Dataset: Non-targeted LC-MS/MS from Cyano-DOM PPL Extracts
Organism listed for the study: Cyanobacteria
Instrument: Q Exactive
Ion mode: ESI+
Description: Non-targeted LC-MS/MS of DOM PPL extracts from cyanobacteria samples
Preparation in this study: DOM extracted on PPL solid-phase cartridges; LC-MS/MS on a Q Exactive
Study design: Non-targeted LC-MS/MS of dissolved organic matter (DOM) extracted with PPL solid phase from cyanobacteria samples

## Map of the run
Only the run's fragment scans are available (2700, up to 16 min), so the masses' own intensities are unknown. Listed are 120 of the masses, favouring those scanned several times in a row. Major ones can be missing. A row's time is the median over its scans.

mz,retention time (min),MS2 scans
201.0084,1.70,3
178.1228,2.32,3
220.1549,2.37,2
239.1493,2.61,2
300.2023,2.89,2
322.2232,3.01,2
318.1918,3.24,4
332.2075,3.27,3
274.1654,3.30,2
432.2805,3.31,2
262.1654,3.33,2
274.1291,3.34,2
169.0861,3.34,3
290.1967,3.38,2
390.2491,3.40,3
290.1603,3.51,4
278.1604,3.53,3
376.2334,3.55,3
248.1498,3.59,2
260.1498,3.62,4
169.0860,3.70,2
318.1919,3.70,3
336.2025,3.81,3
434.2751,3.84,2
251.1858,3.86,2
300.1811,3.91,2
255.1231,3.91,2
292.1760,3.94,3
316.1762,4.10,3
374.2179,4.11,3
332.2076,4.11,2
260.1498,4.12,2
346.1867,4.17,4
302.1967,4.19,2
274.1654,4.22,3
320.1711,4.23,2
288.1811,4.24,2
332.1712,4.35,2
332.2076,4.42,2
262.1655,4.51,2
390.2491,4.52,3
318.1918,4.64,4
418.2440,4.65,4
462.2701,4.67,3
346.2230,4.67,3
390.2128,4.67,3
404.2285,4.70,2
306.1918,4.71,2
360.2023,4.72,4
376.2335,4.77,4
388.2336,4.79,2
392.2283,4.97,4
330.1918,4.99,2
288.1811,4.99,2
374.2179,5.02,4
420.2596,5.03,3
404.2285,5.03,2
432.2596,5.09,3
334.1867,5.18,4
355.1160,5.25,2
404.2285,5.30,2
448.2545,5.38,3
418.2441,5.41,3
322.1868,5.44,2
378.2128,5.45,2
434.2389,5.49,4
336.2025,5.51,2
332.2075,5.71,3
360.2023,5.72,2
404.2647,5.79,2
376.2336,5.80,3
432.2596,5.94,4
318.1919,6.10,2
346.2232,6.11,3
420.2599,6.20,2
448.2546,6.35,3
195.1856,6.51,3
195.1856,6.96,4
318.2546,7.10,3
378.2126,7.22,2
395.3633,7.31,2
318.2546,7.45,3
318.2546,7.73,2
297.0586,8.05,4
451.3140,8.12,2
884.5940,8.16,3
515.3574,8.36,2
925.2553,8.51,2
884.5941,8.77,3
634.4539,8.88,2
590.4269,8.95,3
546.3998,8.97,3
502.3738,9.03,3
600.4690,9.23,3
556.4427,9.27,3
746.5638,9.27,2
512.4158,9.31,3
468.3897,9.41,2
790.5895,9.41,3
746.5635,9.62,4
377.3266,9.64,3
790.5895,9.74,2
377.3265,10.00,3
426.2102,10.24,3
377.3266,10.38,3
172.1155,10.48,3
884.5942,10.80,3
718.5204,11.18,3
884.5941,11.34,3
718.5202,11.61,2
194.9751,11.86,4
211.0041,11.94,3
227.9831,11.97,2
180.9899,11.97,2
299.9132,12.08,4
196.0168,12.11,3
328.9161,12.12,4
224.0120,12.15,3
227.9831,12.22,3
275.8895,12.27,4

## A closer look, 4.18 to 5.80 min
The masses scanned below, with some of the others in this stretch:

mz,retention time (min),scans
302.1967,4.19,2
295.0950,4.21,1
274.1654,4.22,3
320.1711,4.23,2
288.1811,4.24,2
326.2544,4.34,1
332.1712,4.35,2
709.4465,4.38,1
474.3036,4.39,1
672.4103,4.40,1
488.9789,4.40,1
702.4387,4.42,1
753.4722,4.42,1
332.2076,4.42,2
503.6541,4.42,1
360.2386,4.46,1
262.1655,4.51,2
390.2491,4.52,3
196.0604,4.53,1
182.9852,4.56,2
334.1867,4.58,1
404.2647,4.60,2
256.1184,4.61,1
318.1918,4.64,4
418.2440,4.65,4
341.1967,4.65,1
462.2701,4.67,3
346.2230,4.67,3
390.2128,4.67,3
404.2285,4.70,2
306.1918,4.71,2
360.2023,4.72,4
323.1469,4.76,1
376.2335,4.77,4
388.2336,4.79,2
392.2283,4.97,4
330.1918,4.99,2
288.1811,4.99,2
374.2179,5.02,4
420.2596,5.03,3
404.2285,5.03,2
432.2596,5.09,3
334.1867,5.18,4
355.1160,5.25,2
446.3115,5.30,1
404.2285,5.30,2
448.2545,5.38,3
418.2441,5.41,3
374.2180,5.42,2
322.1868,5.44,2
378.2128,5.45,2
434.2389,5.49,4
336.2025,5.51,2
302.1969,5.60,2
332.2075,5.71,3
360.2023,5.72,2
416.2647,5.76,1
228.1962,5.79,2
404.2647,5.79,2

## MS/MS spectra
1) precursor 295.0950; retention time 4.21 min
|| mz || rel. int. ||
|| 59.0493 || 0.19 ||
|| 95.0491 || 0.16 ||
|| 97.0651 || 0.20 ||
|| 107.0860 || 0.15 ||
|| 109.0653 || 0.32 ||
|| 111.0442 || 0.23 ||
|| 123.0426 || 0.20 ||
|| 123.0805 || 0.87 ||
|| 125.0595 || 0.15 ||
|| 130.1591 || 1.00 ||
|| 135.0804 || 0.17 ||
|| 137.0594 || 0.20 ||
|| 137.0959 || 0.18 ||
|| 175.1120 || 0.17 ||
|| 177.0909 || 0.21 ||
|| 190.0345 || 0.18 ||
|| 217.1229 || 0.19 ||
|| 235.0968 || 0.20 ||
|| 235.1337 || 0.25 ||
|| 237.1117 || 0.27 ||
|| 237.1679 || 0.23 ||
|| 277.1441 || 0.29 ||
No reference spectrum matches. Formula: undetermined. By mass alone: 109.0653 C7H9O+, 107.0860 C8H11+, 97.0651 C6H9O+, 59.0493 C3H7O+.

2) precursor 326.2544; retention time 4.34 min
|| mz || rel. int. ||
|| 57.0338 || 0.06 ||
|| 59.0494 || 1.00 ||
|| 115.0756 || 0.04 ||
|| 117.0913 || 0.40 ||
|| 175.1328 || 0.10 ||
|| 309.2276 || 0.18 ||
[M+NH4]+ of C15H32O6, probably PPG (5), CC(O)COC(C)COC(C)COC(C)COC(C)CO.
Candidates for C15H32O6 [M+NH4]+, with the chance of each: 0.70 PPG (5), CC(O)COC(C)COC(C)COC(C)COC(C)CO; 0.09 OCCCOCCCOCCCOCCCOCCCO; 0.03 CC(O)COCC(C)OC(C)COCC(C)OC(C)CO; 0.18 not listed
Assigned peaks: 57.0338: C3H5O+; 59.0494: C3H7O+; 117.0913: C6H13O2+; 175.1328: C9H19O3+; 309.2276: C15H33O6+ (loss of NH3)

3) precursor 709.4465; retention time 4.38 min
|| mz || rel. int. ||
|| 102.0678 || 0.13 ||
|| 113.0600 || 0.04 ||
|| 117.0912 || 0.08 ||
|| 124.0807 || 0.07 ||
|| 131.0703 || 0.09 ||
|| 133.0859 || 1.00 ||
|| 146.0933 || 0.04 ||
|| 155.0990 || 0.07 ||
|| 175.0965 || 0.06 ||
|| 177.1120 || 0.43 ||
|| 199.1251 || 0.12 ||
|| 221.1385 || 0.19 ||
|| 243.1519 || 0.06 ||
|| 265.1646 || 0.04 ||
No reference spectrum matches. Candidate ion formulas, none certain: C39H66O9P+, score 0.18.

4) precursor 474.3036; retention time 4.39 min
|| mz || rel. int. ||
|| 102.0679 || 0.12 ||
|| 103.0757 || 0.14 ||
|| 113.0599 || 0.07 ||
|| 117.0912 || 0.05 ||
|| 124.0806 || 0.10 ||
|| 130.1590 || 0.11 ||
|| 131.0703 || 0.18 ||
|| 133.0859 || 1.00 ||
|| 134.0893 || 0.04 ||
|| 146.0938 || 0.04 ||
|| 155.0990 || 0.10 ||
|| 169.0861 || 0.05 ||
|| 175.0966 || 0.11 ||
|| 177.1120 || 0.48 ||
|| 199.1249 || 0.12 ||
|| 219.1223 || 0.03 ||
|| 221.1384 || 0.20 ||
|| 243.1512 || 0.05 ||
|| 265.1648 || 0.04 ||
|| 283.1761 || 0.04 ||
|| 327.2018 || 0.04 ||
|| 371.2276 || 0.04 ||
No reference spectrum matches. Formula: undetermined. By mass alone: 130.1590 C8H20N+, 103.0757 C5H11O2+.

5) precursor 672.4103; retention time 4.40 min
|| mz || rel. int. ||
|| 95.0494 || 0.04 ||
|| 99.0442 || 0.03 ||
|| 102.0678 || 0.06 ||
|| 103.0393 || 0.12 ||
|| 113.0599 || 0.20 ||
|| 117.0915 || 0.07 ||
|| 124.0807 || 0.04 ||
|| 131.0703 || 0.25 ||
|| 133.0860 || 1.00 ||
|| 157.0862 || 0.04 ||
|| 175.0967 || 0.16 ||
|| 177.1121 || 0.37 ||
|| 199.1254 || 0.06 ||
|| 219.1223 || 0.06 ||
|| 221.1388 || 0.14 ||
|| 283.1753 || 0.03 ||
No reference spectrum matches. Candidate ion formulas, none certain: C38H58NO9+, score 0.17; C31H63NO12P+, score 0.15. By mass alone: 117.0915 C6H13O2+, 103.0393 C4H7O3+.

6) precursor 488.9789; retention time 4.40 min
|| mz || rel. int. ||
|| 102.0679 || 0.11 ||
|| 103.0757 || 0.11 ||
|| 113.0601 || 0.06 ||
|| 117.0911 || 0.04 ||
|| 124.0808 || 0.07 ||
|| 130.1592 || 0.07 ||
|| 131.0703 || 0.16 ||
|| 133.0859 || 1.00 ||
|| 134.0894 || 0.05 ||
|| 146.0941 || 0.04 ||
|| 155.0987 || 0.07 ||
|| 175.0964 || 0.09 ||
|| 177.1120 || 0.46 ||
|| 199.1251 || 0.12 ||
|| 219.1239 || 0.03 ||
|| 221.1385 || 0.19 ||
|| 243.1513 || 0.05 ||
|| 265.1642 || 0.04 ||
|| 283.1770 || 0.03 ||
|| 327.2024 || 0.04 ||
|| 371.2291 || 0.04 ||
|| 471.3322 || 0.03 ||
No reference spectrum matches. Formula: undetermined. By mass alone: 130.1592 C8H20N+, 113.0601 C6H9O2+, 103.0757 C5H11O2+.

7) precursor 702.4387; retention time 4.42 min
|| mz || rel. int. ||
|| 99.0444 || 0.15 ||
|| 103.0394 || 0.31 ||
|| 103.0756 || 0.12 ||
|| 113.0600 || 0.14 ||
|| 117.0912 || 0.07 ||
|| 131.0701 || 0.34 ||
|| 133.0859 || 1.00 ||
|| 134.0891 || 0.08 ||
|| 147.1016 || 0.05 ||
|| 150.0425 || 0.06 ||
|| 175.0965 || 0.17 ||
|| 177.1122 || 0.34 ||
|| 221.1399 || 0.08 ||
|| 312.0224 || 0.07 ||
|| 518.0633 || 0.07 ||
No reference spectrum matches. Candidate ion formulas, none certain: C43H60NO7+, score 0.22; C36H65NO10P+, score 0.08. By mass alone: 113.0600 C6H9O2+, 103.0756 C5H11O2+, 103.0394 C4H7O3+, 99.0444 C5H7O2+.

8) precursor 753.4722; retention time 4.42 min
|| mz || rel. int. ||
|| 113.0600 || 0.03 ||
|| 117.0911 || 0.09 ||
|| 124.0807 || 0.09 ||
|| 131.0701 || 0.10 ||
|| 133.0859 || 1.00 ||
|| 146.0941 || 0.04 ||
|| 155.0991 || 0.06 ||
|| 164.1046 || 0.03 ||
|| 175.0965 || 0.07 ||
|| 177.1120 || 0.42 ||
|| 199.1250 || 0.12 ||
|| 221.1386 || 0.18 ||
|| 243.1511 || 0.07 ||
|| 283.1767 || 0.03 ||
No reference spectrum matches. Candidate ion formulas, none certain: C41H70O10P+, score 0.54. If right, neutral C41H69O10P, [M+H]+. Under C41H70O10P+: assigned product ions: 175.0965 C8H15O4+, 131.0701 C6H11O3+, 117.0911 C6H13O2+.

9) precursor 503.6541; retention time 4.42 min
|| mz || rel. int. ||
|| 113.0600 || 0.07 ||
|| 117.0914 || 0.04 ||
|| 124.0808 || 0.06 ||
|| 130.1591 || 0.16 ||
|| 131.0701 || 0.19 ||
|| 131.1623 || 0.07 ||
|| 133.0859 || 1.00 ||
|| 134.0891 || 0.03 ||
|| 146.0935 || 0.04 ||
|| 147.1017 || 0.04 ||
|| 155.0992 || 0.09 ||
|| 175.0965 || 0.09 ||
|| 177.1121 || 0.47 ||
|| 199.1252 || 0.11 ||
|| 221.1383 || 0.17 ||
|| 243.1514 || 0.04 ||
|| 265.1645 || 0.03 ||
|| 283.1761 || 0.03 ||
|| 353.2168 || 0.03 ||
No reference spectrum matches. Formula: undetermined. By mass alone: 130.1591 C8H20N+, 113.0600 C6H9O2+.

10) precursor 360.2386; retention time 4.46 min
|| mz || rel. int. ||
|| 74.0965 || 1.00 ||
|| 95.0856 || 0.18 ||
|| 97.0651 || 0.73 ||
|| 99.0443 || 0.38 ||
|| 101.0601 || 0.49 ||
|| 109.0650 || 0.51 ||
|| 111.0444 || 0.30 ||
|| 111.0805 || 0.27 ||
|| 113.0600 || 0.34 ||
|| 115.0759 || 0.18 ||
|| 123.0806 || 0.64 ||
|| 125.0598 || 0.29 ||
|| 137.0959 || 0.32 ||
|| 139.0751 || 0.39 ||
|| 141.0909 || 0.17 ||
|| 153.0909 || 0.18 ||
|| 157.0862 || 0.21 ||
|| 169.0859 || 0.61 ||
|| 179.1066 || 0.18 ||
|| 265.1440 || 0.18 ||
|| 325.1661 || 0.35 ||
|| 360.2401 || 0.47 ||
Best ion formula, uncertain: C18H34NO6+.
Assigned peaks: 95.0856: C7H11+; 97.0651: C6H9O+; 99.0443: C5H7O2+; 101.0601: C5H9O2+; 109.0650: C7H9O+; 111.0444: C6H7O2+; 111.0805: C7H11O+; 113.0600: C6H9O2+; 115.0759: C6H11O2+; 123.0806: C8H11O+; 125.0598: C7H9O2+; 137.0959: C9H13O+; 139.0751: C8H11O2+; 141.0909: C8H13O2+; 153.0909: C9H13O2+; 157.0862: C8H13O3+; 169.0859: C9H13O3+; 179.1066: C11H15O2+; 265.1440: C15H21O4+; 360.2401: C18H34NO6+ precursor

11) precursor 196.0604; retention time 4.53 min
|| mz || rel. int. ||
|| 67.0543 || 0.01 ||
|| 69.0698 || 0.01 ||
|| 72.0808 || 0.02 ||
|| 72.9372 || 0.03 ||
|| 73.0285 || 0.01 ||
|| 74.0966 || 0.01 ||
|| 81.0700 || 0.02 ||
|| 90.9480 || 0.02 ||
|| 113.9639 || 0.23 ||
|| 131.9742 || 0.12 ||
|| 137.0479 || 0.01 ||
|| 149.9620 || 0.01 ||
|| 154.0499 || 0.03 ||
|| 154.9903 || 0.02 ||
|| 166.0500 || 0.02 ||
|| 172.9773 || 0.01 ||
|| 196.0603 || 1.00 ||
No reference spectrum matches. Formula: undetermined. Mass differences fit C2H2O to 154.0499. By mass alone: 81.0700 C6H9+.

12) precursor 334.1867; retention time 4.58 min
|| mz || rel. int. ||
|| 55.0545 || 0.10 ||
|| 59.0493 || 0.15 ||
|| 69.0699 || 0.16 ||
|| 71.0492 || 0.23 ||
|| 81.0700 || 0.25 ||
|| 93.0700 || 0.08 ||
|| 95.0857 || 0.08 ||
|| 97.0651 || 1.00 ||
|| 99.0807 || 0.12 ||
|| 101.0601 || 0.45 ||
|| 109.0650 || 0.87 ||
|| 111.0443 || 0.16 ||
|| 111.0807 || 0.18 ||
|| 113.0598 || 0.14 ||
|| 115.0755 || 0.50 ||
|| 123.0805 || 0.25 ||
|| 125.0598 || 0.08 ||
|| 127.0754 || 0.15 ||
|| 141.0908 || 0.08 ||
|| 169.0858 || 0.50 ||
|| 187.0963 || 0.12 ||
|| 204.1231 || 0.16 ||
Ion C15H28NO7+, likely [M+NH4]+ of C15H24O7; structure open.
Assigned peaks: 55.0545: C4H7+; 59.0493: C3H7O+; 69.0699: C5H9+; 71.0492: C4H7O+; 81.0700: C6H9+; 93.0700: C7H9+; 95.0857: C7H11+; 97.0651: C6H9O+; 99.0807: C6H11O+; 101.0601: C5H9O2+; 109.0650: C7H9O+; 111.0443: C6H7O2+; 111.0807: C7H11O+; 113.0598: C6H9O2+; 115.0755: C6H11O2+; 123.0805: C8H11O+; 125.0598: C7H9O2+; 127.0754: C7H11O2+; 141.0908: C8H13O2+; 169.0858: C9H13O3+; 187.0963: C9H15O4+; 204.1231: C9H18NO4+

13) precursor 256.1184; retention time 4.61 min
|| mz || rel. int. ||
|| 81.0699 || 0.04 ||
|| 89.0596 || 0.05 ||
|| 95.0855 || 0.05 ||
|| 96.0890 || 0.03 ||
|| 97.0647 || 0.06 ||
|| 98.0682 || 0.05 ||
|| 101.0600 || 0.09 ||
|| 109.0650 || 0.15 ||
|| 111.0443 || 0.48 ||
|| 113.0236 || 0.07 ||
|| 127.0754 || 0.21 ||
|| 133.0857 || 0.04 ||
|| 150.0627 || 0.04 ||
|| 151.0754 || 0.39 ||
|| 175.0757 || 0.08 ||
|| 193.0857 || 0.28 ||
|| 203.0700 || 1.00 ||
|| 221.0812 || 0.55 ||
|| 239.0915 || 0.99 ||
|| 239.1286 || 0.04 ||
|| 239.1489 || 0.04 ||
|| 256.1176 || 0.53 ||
Ion C12H18NO5+, likely [M+NH4]+ of C12H14O5; structure open.
Assigned peaks: 89.0596: C4H9O2+; 95.0855: C7H11+; 97.0647: C6H9O+; 101.0600: C5H9O2+; 109.0650: C7H9O+; 111.0443: C6H7O2+; 113.0236: C5H5O3+; 127.0754: C7H11O2+; 151.0754: C9H11O2+; 175.0757: C11H11O2+; 193.0857: C11H13O3+ (loss of CH5NO2); 203.0700: C12H11O3+ (loss of 2 H2O + NH3); 221.0812: C12H13O4+ (loss of H2O + NH3); 239.0915: C12H15O5+ (loss of NH3); 256.1176: C12H18NO5+ precursor

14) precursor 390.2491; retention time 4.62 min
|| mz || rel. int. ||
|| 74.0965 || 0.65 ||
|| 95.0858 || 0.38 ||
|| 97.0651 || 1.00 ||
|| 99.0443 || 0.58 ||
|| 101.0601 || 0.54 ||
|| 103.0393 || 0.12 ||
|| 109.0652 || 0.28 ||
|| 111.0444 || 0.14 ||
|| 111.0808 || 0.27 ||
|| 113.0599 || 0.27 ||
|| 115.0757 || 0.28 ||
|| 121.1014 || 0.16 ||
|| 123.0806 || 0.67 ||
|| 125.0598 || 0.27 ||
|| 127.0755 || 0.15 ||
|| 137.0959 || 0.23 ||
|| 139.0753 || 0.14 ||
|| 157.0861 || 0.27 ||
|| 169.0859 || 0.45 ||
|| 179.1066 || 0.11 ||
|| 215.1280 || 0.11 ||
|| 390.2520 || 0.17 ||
Best ion formula, uncertain: C19H36NO7+.
Assigned peaks: 95.0858: C7H11+; 97.0651: C6H9O+; 99.0443: C5H7O2+; 101.0601: C5H9O2+; 103.0393: C4H7O3+; 109.0652: C7H9O+; 111.0444: C6H7O2+; 111.0808: C7H11O+; 113.0599: C6H9O2+; 115.0757: C6H11O2+; 121.1014: C9H13+; 123.0806: C8H11O+; 125.0598: C7H9O2+; 127.0755: C7H11O2+; 137.0959: C9H13O+; 139.0753: C8H11O2+; 157.0861: C8H13O3+; 169.0859: C9H13O3+; 179.1066: C11H15O2+; 215.1280: C11H19O4+; 390.2520: C19H36NO7+ precursor

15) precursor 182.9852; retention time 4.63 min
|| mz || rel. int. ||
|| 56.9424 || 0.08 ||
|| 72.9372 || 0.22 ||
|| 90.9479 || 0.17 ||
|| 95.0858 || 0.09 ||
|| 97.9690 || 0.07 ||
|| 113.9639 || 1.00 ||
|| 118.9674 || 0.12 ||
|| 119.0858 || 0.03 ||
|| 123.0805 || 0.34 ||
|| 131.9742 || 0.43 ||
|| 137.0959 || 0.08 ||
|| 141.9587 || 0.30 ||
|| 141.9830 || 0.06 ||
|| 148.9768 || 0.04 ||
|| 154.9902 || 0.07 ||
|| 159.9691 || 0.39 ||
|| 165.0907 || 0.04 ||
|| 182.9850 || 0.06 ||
Likely inorganic or metal-containing ion.

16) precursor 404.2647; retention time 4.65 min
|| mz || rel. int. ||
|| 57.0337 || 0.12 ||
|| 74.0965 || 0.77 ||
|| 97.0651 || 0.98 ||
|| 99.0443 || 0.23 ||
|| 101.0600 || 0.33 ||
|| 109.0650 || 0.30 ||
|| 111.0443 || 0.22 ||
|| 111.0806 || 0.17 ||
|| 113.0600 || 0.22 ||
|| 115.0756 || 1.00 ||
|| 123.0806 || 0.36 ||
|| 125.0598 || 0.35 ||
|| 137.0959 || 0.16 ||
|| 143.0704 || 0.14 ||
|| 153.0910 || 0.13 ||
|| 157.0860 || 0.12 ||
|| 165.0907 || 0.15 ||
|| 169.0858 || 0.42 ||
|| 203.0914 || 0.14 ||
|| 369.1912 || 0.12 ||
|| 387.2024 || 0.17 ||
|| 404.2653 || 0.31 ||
Best ion formula, uncertain: C20H38NO7+.
Assigned peaks: 57.0337: C3H5O+; 97.0651: C6H9O+; 99.0443: C5H7O2+; 101.0600: C5H9O2+; 109.0650: C7H9O+; 111.0443: C6H7O2+; 111.0806: C7H11O+; 113.0600: C6H9O2+; 115.0756: C6H11O2+; 123.0806: C8H11O+; 125.0598: C7H9O2+; 137.0959: C9H13O+; 143.0704: C7H11O3+; 153.0910: C9H13O2+; 157.0860: C8H13O3+; 165.0907: C10H13O2+; 169.0858: C9H13O3+; 203.0914: C9H15O5+; 404.2653: C20H38NO7+ precursor

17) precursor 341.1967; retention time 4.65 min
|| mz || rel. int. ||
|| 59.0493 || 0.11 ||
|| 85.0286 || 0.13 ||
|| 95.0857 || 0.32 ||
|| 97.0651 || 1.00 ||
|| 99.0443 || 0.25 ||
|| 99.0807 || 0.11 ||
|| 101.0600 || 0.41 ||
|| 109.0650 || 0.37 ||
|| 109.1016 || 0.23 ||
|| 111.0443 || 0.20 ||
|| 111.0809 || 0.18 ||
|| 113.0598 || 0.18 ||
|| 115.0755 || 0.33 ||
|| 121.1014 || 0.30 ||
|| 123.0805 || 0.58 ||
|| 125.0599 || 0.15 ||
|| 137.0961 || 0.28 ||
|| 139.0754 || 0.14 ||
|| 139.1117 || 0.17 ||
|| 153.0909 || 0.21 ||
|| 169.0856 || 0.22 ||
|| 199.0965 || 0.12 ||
Best ion formula, uncertain: C18H29O6+.
Assigned peaks: 59.0493: C3H7O+; 85.0286: C4H5O2+; 95.0857: C7H11+; 97.0651: C6H9O+; 99.0443: C5H7O2+; 99.0807: C6H11O+; 101.0600: C5H9O2+; 109.0650: C7H9O+; 109.1016: C8H13+; 111.0443: C6H7O2+; 111.0809: C7H11O+; 113.0598: C6H9O2+; 115.0755: C6H11O2+; 121.1014: C9H13+; 123.0805: C8H11O+; 125.0599: C7H9O2+; 137.0961: C9H13O+; 139.0754: C8H11O2+; 139.1117: C9H15O+; 153.0909: C9H13O2+; 169.0856: C9H13O3+; 199.0965: C10H15O4+

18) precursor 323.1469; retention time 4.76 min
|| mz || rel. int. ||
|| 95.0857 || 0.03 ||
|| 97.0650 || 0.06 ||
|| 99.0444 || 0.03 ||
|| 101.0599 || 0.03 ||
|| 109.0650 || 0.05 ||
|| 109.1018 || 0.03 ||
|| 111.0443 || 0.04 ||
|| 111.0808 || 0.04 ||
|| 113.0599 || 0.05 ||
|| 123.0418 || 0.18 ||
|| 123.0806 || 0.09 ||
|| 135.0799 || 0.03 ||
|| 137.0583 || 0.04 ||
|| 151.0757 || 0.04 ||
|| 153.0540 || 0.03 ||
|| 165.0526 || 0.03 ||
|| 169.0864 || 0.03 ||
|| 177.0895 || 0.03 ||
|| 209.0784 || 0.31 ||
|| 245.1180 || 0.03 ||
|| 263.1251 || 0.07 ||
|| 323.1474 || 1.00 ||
Best ion formula, uncertain: C15H24NaO6+.
Assigned peaks: 95.0857: C7H11+; 97.0650: C6H9O+; 99.0444: C5H7O2+; 101.0599: C5H9O2+; 109.0650: C7H9O+; 109.1018: C8H13+; 111.0443: C6H7O2+; 111.0808: C7H11O+; 113.0599: C6H9O2+; 123.0418: C5H8NaO2+; 123.0806: C8H11O+; 135.0799: C9H11O+; 137.0583: C6H10NaO2+; 151.0757: C9H11O2+; 153.0540: C8H9O3+; 165.0526: C7H10NaO3+; 169.0864: C9H13O3+; 177.0895: C9H14NaO2+; 209.0784: C9H14NaO4+; 245.1180: C15H17O3+; 263.1251: C13H20NaO4+ (loss of C2H4O2); 323.1474: C15H24NaO6+ precursor

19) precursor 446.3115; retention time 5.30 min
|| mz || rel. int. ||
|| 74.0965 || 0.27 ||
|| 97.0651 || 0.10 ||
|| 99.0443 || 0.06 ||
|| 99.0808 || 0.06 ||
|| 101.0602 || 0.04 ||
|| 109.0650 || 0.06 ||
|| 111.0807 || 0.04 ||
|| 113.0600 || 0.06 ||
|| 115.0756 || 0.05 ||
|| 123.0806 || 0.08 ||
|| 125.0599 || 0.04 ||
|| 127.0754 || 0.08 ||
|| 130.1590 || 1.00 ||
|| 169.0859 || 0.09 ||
Best ion formula, uncertain: C23H44NO7+.
Assigned peaks: 74.0965: C4H12N+; 97.0651: C6H9O+; 99.0443: C5H7O2+; 99.0808: C6H11O+; 109.0650: C7H9O+; 111.0807: C7H11O+; 113.0600: C6H9O2+; 115.0756: C6H11O2+; 123.0806: C8H11O+; 127.0754: C7H11O2+; 130.1590: C8H20N+; 169.0859: C9H13O3+

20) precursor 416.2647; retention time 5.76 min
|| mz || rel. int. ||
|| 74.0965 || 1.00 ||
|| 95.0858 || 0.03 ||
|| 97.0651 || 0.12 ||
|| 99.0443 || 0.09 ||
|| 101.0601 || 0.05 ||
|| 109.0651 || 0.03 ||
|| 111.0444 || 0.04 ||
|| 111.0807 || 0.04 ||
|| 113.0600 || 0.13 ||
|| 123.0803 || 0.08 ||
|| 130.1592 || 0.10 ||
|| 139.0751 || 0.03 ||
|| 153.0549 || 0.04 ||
Ion formula C21H38NO7+; adduct and structure open.
Assigned peaks: 97.0651: C6H9O+; 99.0443: C5H7O2+; 101.0601: C5H9O2+; 111.0807: C7H11O+; 113.0600: C6H9O2+; 123.0803: C8H11O+

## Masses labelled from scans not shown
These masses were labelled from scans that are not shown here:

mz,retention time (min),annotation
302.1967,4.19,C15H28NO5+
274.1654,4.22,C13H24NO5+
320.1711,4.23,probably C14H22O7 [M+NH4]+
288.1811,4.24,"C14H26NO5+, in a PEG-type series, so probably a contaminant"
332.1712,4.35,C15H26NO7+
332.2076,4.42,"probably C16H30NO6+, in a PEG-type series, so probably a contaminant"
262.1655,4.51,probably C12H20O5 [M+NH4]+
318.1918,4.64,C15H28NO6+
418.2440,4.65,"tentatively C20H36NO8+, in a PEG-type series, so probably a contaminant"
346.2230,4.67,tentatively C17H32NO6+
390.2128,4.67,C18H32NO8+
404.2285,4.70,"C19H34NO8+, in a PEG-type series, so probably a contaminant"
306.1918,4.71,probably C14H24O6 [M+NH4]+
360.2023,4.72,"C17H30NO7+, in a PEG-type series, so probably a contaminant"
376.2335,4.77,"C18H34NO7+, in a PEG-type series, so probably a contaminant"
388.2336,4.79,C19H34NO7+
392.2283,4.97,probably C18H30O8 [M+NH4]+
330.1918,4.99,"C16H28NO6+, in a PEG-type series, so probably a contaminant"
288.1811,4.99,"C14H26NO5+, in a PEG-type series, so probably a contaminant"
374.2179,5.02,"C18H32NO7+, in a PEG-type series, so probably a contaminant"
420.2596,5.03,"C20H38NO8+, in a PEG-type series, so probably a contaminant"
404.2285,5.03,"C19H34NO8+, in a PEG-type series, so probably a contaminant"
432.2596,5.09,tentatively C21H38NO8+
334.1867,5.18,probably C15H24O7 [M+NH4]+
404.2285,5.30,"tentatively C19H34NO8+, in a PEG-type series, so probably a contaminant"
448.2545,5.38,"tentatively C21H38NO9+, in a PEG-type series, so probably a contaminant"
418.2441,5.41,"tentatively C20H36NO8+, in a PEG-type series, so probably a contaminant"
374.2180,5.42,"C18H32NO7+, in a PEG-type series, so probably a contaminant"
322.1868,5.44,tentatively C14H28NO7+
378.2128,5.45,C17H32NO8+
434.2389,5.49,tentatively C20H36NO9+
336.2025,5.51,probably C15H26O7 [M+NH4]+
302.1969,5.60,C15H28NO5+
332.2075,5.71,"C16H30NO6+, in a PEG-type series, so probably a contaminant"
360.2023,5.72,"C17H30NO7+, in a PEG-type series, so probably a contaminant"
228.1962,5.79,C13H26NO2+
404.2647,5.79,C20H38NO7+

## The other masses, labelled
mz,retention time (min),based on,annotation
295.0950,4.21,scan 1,unassigned
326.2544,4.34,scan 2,"likely PPG (5), C15H32O6 [M+NH4]+, usually a lab contaminant"
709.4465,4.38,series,"probably a PEG-type polymer or detergent, one of a series 44.026 Da apart in neutral mass"
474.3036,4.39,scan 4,unassigned
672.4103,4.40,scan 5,unassigned
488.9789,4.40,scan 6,unassigned
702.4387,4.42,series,"probably a PEG-type polymer or detergent, one of a series 44.026 Da apart in neutral mass"
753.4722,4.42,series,"probably a PEG-type polymer or detergent, one of a series 44.026 Da apart in neutral mass"
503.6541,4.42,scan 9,unassigned
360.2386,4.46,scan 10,tentatively C18H34NO6+
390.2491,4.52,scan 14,tentatively C19H36NO7+
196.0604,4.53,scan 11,unassigned
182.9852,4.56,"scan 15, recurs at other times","probably an inorganic or metal-containing ion (perhaps background, or a peak's tail)"
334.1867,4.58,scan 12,probably C15H24O7 [M+NH4]+
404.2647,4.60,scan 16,tentatively C20H38NO7+
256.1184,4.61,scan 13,probably C12H14O5 [M+NH4]+
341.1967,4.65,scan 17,tentatively C18H29O6+
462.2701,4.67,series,"probably a PEG-type polymer or detergent, one of a series 44.026 Da apart in neutral mass"
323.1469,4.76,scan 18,tentatively C15H24NaO6+
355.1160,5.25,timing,probably [M+K]+ of the molecule that gives 334.1867 (C15H24O7)
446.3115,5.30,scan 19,tentatively C23H44NO7+
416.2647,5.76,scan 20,C21H38NO7+

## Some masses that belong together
- At 5.18 min, 2 masses probably come from one molecule, C15H24O7: 334.1867 [M+NH4]+ and 355.1160 [M+K]+.